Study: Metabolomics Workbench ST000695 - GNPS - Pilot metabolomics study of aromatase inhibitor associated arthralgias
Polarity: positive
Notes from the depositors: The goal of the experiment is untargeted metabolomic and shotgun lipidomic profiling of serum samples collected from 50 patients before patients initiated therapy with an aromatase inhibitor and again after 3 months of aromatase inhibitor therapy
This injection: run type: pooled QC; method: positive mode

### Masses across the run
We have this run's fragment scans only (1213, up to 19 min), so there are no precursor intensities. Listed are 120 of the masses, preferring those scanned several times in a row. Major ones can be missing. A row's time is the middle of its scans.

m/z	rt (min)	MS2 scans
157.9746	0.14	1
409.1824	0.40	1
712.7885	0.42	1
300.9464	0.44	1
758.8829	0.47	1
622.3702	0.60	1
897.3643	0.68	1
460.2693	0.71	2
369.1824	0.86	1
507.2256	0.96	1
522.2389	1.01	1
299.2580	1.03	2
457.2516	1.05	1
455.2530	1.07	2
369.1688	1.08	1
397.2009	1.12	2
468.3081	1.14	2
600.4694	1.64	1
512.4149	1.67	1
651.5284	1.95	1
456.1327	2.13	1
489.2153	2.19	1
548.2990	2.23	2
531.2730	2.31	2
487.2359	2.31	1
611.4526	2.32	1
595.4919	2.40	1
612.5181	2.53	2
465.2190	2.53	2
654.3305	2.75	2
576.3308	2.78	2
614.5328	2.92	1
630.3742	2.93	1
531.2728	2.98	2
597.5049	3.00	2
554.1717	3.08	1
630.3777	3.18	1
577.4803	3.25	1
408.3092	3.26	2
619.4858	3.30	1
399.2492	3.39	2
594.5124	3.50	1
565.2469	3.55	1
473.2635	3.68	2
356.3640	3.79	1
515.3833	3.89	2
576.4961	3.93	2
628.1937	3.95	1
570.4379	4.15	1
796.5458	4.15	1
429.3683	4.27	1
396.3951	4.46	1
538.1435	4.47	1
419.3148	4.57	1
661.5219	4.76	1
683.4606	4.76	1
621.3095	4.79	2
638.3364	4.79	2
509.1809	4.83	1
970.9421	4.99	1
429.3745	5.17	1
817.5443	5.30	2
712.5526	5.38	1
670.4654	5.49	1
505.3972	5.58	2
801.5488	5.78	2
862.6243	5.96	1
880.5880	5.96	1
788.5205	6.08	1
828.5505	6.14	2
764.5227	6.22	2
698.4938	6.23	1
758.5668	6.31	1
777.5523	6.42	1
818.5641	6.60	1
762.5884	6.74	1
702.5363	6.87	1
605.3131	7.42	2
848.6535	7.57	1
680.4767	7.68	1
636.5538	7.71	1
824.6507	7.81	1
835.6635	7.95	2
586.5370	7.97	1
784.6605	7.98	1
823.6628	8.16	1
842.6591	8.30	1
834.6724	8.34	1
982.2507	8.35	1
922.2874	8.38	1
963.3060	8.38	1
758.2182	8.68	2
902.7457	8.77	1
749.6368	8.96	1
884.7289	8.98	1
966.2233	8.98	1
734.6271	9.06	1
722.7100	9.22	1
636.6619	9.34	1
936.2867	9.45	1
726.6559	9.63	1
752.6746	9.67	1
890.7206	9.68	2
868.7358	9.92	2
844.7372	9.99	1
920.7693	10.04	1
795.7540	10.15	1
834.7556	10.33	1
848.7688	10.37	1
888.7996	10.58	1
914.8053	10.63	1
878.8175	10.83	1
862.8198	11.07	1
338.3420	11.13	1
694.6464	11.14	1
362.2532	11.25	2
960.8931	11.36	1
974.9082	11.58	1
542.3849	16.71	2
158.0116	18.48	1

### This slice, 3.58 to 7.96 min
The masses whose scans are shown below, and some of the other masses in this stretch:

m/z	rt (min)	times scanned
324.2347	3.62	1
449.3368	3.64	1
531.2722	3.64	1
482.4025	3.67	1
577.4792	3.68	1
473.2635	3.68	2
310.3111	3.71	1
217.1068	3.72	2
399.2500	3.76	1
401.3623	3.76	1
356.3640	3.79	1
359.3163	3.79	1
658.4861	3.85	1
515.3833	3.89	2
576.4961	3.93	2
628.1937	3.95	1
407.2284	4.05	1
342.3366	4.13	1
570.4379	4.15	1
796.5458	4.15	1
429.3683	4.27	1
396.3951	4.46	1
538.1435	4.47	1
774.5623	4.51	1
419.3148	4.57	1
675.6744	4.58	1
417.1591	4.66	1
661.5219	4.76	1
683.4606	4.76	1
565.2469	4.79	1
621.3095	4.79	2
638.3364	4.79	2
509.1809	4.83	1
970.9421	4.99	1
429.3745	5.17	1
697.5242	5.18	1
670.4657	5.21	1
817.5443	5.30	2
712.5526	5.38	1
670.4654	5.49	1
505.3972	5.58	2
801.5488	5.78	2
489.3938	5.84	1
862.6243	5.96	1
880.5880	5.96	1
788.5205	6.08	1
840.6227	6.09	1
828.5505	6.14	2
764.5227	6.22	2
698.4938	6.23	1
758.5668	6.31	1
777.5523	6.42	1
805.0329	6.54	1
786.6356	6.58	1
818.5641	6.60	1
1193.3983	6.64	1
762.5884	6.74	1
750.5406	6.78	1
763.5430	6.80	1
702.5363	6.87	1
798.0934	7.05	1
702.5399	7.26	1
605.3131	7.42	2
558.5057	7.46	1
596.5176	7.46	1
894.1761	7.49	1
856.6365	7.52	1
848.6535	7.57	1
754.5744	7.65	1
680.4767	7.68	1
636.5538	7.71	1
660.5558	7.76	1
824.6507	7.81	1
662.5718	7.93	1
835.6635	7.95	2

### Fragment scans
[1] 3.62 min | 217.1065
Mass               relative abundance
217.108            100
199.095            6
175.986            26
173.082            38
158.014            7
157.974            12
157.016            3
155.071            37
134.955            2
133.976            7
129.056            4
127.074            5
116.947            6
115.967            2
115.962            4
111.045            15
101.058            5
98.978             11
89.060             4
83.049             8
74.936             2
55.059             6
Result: [M+H]+ of C10H16O5; best candidate, uncertain: Lactone G (AA-DEG), O=C1CCCCC(=O)OCCOCCO1.
Peak assignments:
  83.049 = C5H7O+
  89.060 = C4H9O2+
  111.045 = C6H7O2+
  155.071 = C8H11O3+ (loss of C2H6O2)
  173.082 = C8H13O4+ (loss of C2H4O)
  217.108 = precursor
Possible structures (probability):
  Lactone G (AA-DEG), O=C1CCCCC(=O)OCCOCCO1 as [M+H]+ 0.68
  bis(2-hydroxyethyl) hexanedioate, O=C(CCCCC(=O)OCCO)OCCO as [M+H-H2O]+ 0.07
  other 0.25

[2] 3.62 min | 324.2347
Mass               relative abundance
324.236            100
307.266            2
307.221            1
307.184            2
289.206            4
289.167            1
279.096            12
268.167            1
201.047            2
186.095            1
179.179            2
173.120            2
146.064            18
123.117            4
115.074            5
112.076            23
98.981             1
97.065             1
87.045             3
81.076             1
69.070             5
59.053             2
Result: Low-mass fragments fit 123.117 C9H15+, 87.045 C4H7O2+, 69.070 C5H9+.

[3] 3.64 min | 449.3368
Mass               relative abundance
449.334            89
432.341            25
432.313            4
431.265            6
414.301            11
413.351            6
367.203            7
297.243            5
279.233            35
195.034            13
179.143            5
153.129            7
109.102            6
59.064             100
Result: Mass differences fit H2O + NH3 to 414.301. Low-mass fragments fit 153.129 C10H17O+, 109.102 C8H13+.

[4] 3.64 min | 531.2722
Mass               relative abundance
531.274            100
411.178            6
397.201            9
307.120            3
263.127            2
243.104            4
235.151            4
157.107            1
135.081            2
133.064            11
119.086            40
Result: Ion formula probably C33H39O6+. This ion alone may not settle the call.
Peak assignments:
  119.086 = C9H11+
  133.064 = C9H9O+
  135.081 = C9H11O+
  243.104 = C15H15O3+
  263.127 = C15H19O4+
  307.120 = C16H19O6+
  397.201 = C24H29O5+
  531.274 = precursor

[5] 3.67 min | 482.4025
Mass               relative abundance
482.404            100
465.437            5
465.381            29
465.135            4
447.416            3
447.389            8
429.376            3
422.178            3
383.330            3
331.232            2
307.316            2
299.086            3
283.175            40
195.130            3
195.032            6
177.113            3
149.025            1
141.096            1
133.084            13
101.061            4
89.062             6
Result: Likely formula C25H52O7 ([M+NH4]+, ion C25H56NO7+). A better scan would help confirm this.
Peak assignments:
  101.061 = C5H9O2+
  283.175 = C12H27O7+
  465.381 = C25H53O7+ (loss of NH3)
  482.404 = precursor
Possible structures for C25H52O7 [M+NH4]+ (probability):
  CCCCCCCCCCCCCOCCOCCOCCOCCOCCOCCO 0.21
  CCCCCCCCCCCC(C)OCCOCCOCCOCCOCCOCCO (in silico) 0.07
  other 0.72

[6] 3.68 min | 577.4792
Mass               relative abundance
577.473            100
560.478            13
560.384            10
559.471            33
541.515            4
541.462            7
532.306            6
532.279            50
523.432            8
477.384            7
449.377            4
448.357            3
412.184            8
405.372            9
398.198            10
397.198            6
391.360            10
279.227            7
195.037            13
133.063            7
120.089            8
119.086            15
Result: Mass differences fit H2O to 559.471, 2 H2O to 541.462. Low-mass fragments fit 119.086 C9H11+.

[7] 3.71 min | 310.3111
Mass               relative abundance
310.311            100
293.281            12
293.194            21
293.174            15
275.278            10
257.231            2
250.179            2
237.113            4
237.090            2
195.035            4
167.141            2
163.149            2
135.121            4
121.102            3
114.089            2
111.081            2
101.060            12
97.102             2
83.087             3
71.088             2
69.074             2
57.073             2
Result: Ion formula probably C20H40NO+. A better scan would help confirm this.

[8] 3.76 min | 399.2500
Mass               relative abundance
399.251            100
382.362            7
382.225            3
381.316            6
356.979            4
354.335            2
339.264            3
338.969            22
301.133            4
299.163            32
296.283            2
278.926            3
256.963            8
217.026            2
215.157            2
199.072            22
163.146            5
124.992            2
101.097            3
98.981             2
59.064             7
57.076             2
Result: [M+H]+ of C18H39O7P: Tri(butoxyethyl)phosphate, CCCCOCCOP(=O)(OCCOCCCC)OCCOCCCC, or an isomer much like it.

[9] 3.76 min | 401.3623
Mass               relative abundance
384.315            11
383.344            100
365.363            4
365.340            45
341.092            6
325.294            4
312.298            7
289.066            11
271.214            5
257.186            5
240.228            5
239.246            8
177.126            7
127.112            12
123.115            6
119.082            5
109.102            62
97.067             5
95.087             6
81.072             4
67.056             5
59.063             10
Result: The ion is C24H49O4+. A better scan would help confirm this.

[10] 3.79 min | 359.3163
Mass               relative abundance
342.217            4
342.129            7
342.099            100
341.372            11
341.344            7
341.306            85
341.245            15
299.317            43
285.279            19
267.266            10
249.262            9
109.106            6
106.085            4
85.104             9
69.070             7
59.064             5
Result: Ion formula probably C21H43O4+. A better scan would help confirm this.

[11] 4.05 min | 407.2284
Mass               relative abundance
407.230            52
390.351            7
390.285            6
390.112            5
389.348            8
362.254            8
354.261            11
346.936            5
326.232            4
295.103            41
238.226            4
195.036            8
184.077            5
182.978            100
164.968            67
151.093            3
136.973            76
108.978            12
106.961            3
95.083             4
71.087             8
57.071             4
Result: Likely formula C20H38O4S2 ([M+H]+, ion C20H39O4S2+).
Peak assignments:
  108.978 = C2H5OS2+
  136.973 = C3H5O2S2+
  164.968 = C4H5O3S2+
  182.978 = C4H7O4S2+
  295.103 = C12H23O4S2+
  407.230 = precursor
Possible structures for C20H38O4S2 [M+H]+ (probability):
  CCCCC(CC)COC(=O)CSSCC(=O)OCC(CC)CCCC 0.36
  CCCCC(C)CCOC(=O)CSSCC(=O)OCCC(C)CCCC 0.05
  CC(C)CCC(C)COC(=O)CSSCC(=O)OCC(C)CCC(C)C 0.05
  octyl 2-[(2-octoxy-2-oxoethyl)disulfanyl]acetate, CCCCCCCCOC(=O)CSSCC(=O)OCCCCCCCC 0.04
  CCCC(C)C(C)COC(=O)CSSCC(=O)OCC(C)C(C)CCC 0.04
  other 0.46

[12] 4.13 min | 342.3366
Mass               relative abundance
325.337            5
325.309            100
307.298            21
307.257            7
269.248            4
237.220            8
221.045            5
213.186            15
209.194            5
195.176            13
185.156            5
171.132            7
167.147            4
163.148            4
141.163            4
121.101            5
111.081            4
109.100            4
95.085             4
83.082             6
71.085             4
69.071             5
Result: The ion is C21H44NO2+.
Peak assignments:
  69.071 = C5H9+
  71.085 = C5H11+
  121.101 = C9H13+
  141.163 = C10H21+
  163.148 = C12H19+
  213.186 = C13H25O2+
  269.248 = C17H33O2+ (loss of C4H11N)
  325.309 = C21H41O2+ (loss of NH3)

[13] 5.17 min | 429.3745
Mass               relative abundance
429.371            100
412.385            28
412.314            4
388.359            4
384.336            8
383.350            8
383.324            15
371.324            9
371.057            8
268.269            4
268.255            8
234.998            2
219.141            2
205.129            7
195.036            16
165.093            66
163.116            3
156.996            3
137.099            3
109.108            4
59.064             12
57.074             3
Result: Ion formula probably C29H49O2+. A better scan would help confirm this.

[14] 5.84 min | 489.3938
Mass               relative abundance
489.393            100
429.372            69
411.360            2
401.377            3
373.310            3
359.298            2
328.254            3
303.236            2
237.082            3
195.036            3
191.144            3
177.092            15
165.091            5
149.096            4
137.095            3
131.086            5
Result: The ion is C31H53O4+.
Peak assignments:
  131.086 = C10H11+
  149.096 = C10H13O+
  165.091 = C10H13O2+
  177.092 = C11H13O2+
  429.372 = C29H49O2+ (loss of C2H4O2)
  489.393 = precursor

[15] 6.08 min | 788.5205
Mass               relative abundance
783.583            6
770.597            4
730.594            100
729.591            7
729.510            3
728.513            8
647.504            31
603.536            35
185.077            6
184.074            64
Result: Precursor ion composition C45H75NO8P+; no structure assigned.
Peak assignments:
  184.074 = C5H15NO4P+
  603.536 = C39H71O4+

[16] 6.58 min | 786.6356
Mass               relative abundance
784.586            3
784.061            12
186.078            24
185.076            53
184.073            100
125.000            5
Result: Precursor ion composition C45H89NO7P+; no structure assigned.
Peak assignments:
  125.000 = C2H6O4P+
  184.073 = C5H15NO4P+

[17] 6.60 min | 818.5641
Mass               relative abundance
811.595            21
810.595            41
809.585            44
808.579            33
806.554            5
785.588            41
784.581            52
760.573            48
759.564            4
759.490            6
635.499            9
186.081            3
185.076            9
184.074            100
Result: Ion formula probably C47H81NO8P+.

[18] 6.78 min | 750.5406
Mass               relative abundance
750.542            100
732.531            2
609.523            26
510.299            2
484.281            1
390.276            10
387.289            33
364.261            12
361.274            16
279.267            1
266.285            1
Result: Likely formula C43H76NO7P ([M+H]+, ion C43H77NO7P+). Likely class: Glycerophospholipids.
Peak assignments:
  361.274 = C23H37O3+
  364.261 = C18H39NO4P+
  387.289 = C25H39O3+
  390.276 = C20H41NO4P+
  484.281 = C25H43NO6P+
  510.299 = C27H45NO6P+
  732.531 = C43H75NO6P+ (loss of H2O)
  750.542 = precursor

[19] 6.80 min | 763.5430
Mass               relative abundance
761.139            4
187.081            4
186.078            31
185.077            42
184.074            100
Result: Ion formula probably C44H77NO7P+. What was isolated is the M+1 isotope of that ion.

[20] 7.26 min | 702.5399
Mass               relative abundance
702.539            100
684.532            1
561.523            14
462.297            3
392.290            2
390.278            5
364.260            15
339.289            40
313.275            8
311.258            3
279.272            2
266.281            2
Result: [M+H]+ of C39H76NO7P. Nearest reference: PE O-34:2; the fit is partial. Class: ether phosphatidylethanolamine.
Peak assignments:
  311.258 = C19H35O3+
  313.275 = C19H37O3+
  339.289 = C21H39O3+
  364.260 = C18H39NO4P+
  390.278 = C20H41NO4P+
  702.539 = precursor

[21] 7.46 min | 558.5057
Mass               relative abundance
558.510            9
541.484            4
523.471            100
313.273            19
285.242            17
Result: Ion formula probably C33H68NO5+.
Peak assignments:
  285.242 = C17H33O3+
  313.273 = C19H37O3+
  523.471 = C33H63O4+ (loss of H2O + NH3)
  558.510 = precursor

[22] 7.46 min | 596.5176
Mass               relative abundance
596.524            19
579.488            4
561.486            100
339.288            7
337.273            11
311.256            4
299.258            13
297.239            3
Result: Ion formula probably C36H70NO5+.
Peak assignments:
  299.258 = C18H35O3+
  337.273 = C21H37O3+
  339.288 = C21H39O3+
  561.486 = C36H65O4+ (loss of H2O + NH3)
  596.524 = precursor

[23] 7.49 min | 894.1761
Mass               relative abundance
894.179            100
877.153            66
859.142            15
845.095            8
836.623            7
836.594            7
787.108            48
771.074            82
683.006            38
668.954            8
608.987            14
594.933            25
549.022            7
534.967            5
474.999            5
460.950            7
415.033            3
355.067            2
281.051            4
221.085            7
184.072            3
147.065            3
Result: Mass differences fit NH3 to 877.153, H2O + NH3 to 859.142.

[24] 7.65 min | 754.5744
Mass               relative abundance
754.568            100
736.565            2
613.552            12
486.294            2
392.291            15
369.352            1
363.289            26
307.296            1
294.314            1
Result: [M+H]+ of C43H80NO7P. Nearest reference: PE O-38:4; the fit is partial. Compound class: ether phosphatidylethanolamine.
Peak assignments:
  294.314 = C20H40N+
  363.289 = C23H39O3+
  392.291 = C24H40O4+•
  754.568 = precursor

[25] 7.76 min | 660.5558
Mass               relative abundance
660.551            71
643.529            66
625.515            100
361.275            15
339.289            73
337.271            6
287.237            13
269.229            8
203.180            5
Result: C39H75NNaO5+ fits the precursor's mass; [M+Na]+ of C39H75NO5. Structure not assigned.
Peak assignments:
  203.180 = C15H23+
  269.229 = C20H29+
  337.271 = C19H38NaO3+
  643.529 = C39H72NaO5+ (loss of NH3)
  660.551 = precursor

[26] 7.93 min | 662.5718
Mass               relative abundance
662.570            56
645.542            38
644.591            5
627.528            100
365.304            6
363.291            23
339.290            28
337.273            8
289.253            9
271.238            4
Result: The ion is C41H76NO5+.

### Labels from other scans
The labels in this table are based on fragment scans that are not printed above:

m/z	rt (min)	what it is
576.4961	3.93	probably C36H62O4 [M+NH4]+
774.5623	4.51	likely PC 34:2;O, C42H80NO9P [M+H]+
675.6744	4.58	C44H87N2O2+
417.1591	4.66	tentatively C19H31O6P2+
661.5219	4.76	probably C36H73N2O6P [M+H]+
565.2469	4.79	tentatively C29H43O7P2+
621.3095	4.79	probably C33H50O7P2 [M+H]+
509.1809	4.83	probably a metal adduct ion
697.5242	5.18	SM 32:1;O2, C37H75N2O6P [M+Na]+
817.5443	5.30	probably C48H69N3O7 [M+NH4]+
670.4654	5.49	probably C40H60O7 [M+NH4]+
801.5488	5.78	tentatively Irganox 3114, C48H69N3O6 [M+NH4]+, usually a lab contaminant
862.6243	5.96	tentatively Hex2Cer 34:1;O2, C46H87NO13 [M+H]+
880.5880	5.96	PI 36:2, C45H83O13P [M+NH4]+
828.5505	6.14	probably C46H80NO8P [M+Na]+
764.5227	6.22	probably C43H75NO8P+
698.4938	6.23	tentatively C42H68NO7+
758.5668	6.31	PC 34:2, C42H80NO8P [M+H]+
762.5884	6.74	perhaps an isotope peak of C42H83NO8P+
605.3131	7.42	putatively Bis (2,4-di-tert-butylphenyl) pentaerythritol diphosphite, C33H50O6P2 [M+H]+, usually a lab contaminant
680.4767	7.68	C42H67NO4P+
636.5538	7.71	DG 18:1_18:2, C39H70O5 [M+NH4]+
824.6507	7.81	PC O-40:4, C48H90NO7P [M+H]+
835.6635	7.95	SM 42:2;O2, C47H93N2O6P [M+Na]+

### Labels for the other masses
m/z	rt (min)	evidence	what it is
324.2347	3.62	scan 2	no label
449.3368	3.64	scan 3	no label
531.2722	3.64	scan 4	tentatively C33H39O6+
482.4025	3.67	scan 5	probably C25H52O7 [M+NH4]+
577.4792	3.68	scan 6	no label
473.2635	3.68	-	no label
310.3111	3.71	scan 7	tentatively C20H40NO+
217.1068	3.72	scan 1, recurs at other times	tentatively Lactone G (AA-DEG), C10H16O5 [M+H]+, usually a lab contaminant (perhaps background, or a peak's tail)
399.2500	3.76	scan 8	likely Tri(butoxyethyl)phosphate or an isomer, C18H39O7P [M+H]+, usually a lab contaminant
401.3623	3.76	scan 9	probably C24H49O4+
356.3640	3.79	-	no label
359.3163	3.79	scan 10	tentatively C21H43O4+
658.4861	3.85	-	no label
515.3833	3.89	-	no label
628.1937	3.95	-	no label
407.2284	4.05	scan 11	probably C20H38O4S2 [M+H]+
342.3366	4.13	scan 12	C21H44NO2+
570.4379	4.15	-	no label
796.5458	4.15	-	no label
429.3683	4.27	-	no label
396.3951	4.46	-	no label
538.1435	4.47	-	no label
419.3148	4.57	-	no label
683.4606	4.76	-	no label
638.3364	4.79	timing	probably [M+NH4]+ of the molecule that gives 621.3095 (C33H50O7P2)
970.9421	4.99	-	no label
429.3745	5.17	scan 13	tentatively C29H49O2+
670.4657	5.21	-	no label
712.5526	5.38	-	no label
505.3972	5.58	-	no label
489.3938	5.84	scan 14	C31H53O4+
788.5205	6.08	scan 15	C45H75NO8P+
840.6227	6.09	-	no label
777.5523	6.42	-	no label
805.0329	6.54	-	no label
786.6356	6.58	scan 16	C45H89NO7P+
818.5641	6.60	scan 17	tentatively C47H81NO8P+
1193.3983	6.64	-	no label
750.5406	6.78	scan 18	probably C43H76NO7P [M+H]+
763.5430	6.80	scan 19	perhaps an isotope peak of C44H77NO7P+
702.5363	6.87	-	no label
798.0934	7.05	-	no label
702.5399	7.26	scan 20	tentatively PE O-34:2 or an isomer, C39H76NO7P [M+H]+
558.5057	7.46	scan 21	tentatively C33H68NO5+
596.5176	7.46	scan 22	tentatively C36H70NO5+
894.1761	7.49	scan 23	no label
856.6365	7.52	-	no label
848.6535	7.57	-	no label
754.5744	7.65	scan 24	tentatively PE O-38:4 or an isomer, C43H80NO7P [M+H]+
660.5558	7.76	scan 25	probably C39H75NO5 [M+Na]+
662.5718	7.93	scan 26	probably C41H76NO5+

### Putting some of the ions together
- At 4.79 min, 2 masses probably come from one molecule, C33H50O7P2: 621.3095 [M+H]+ and 638.3364 [M+NH4]+.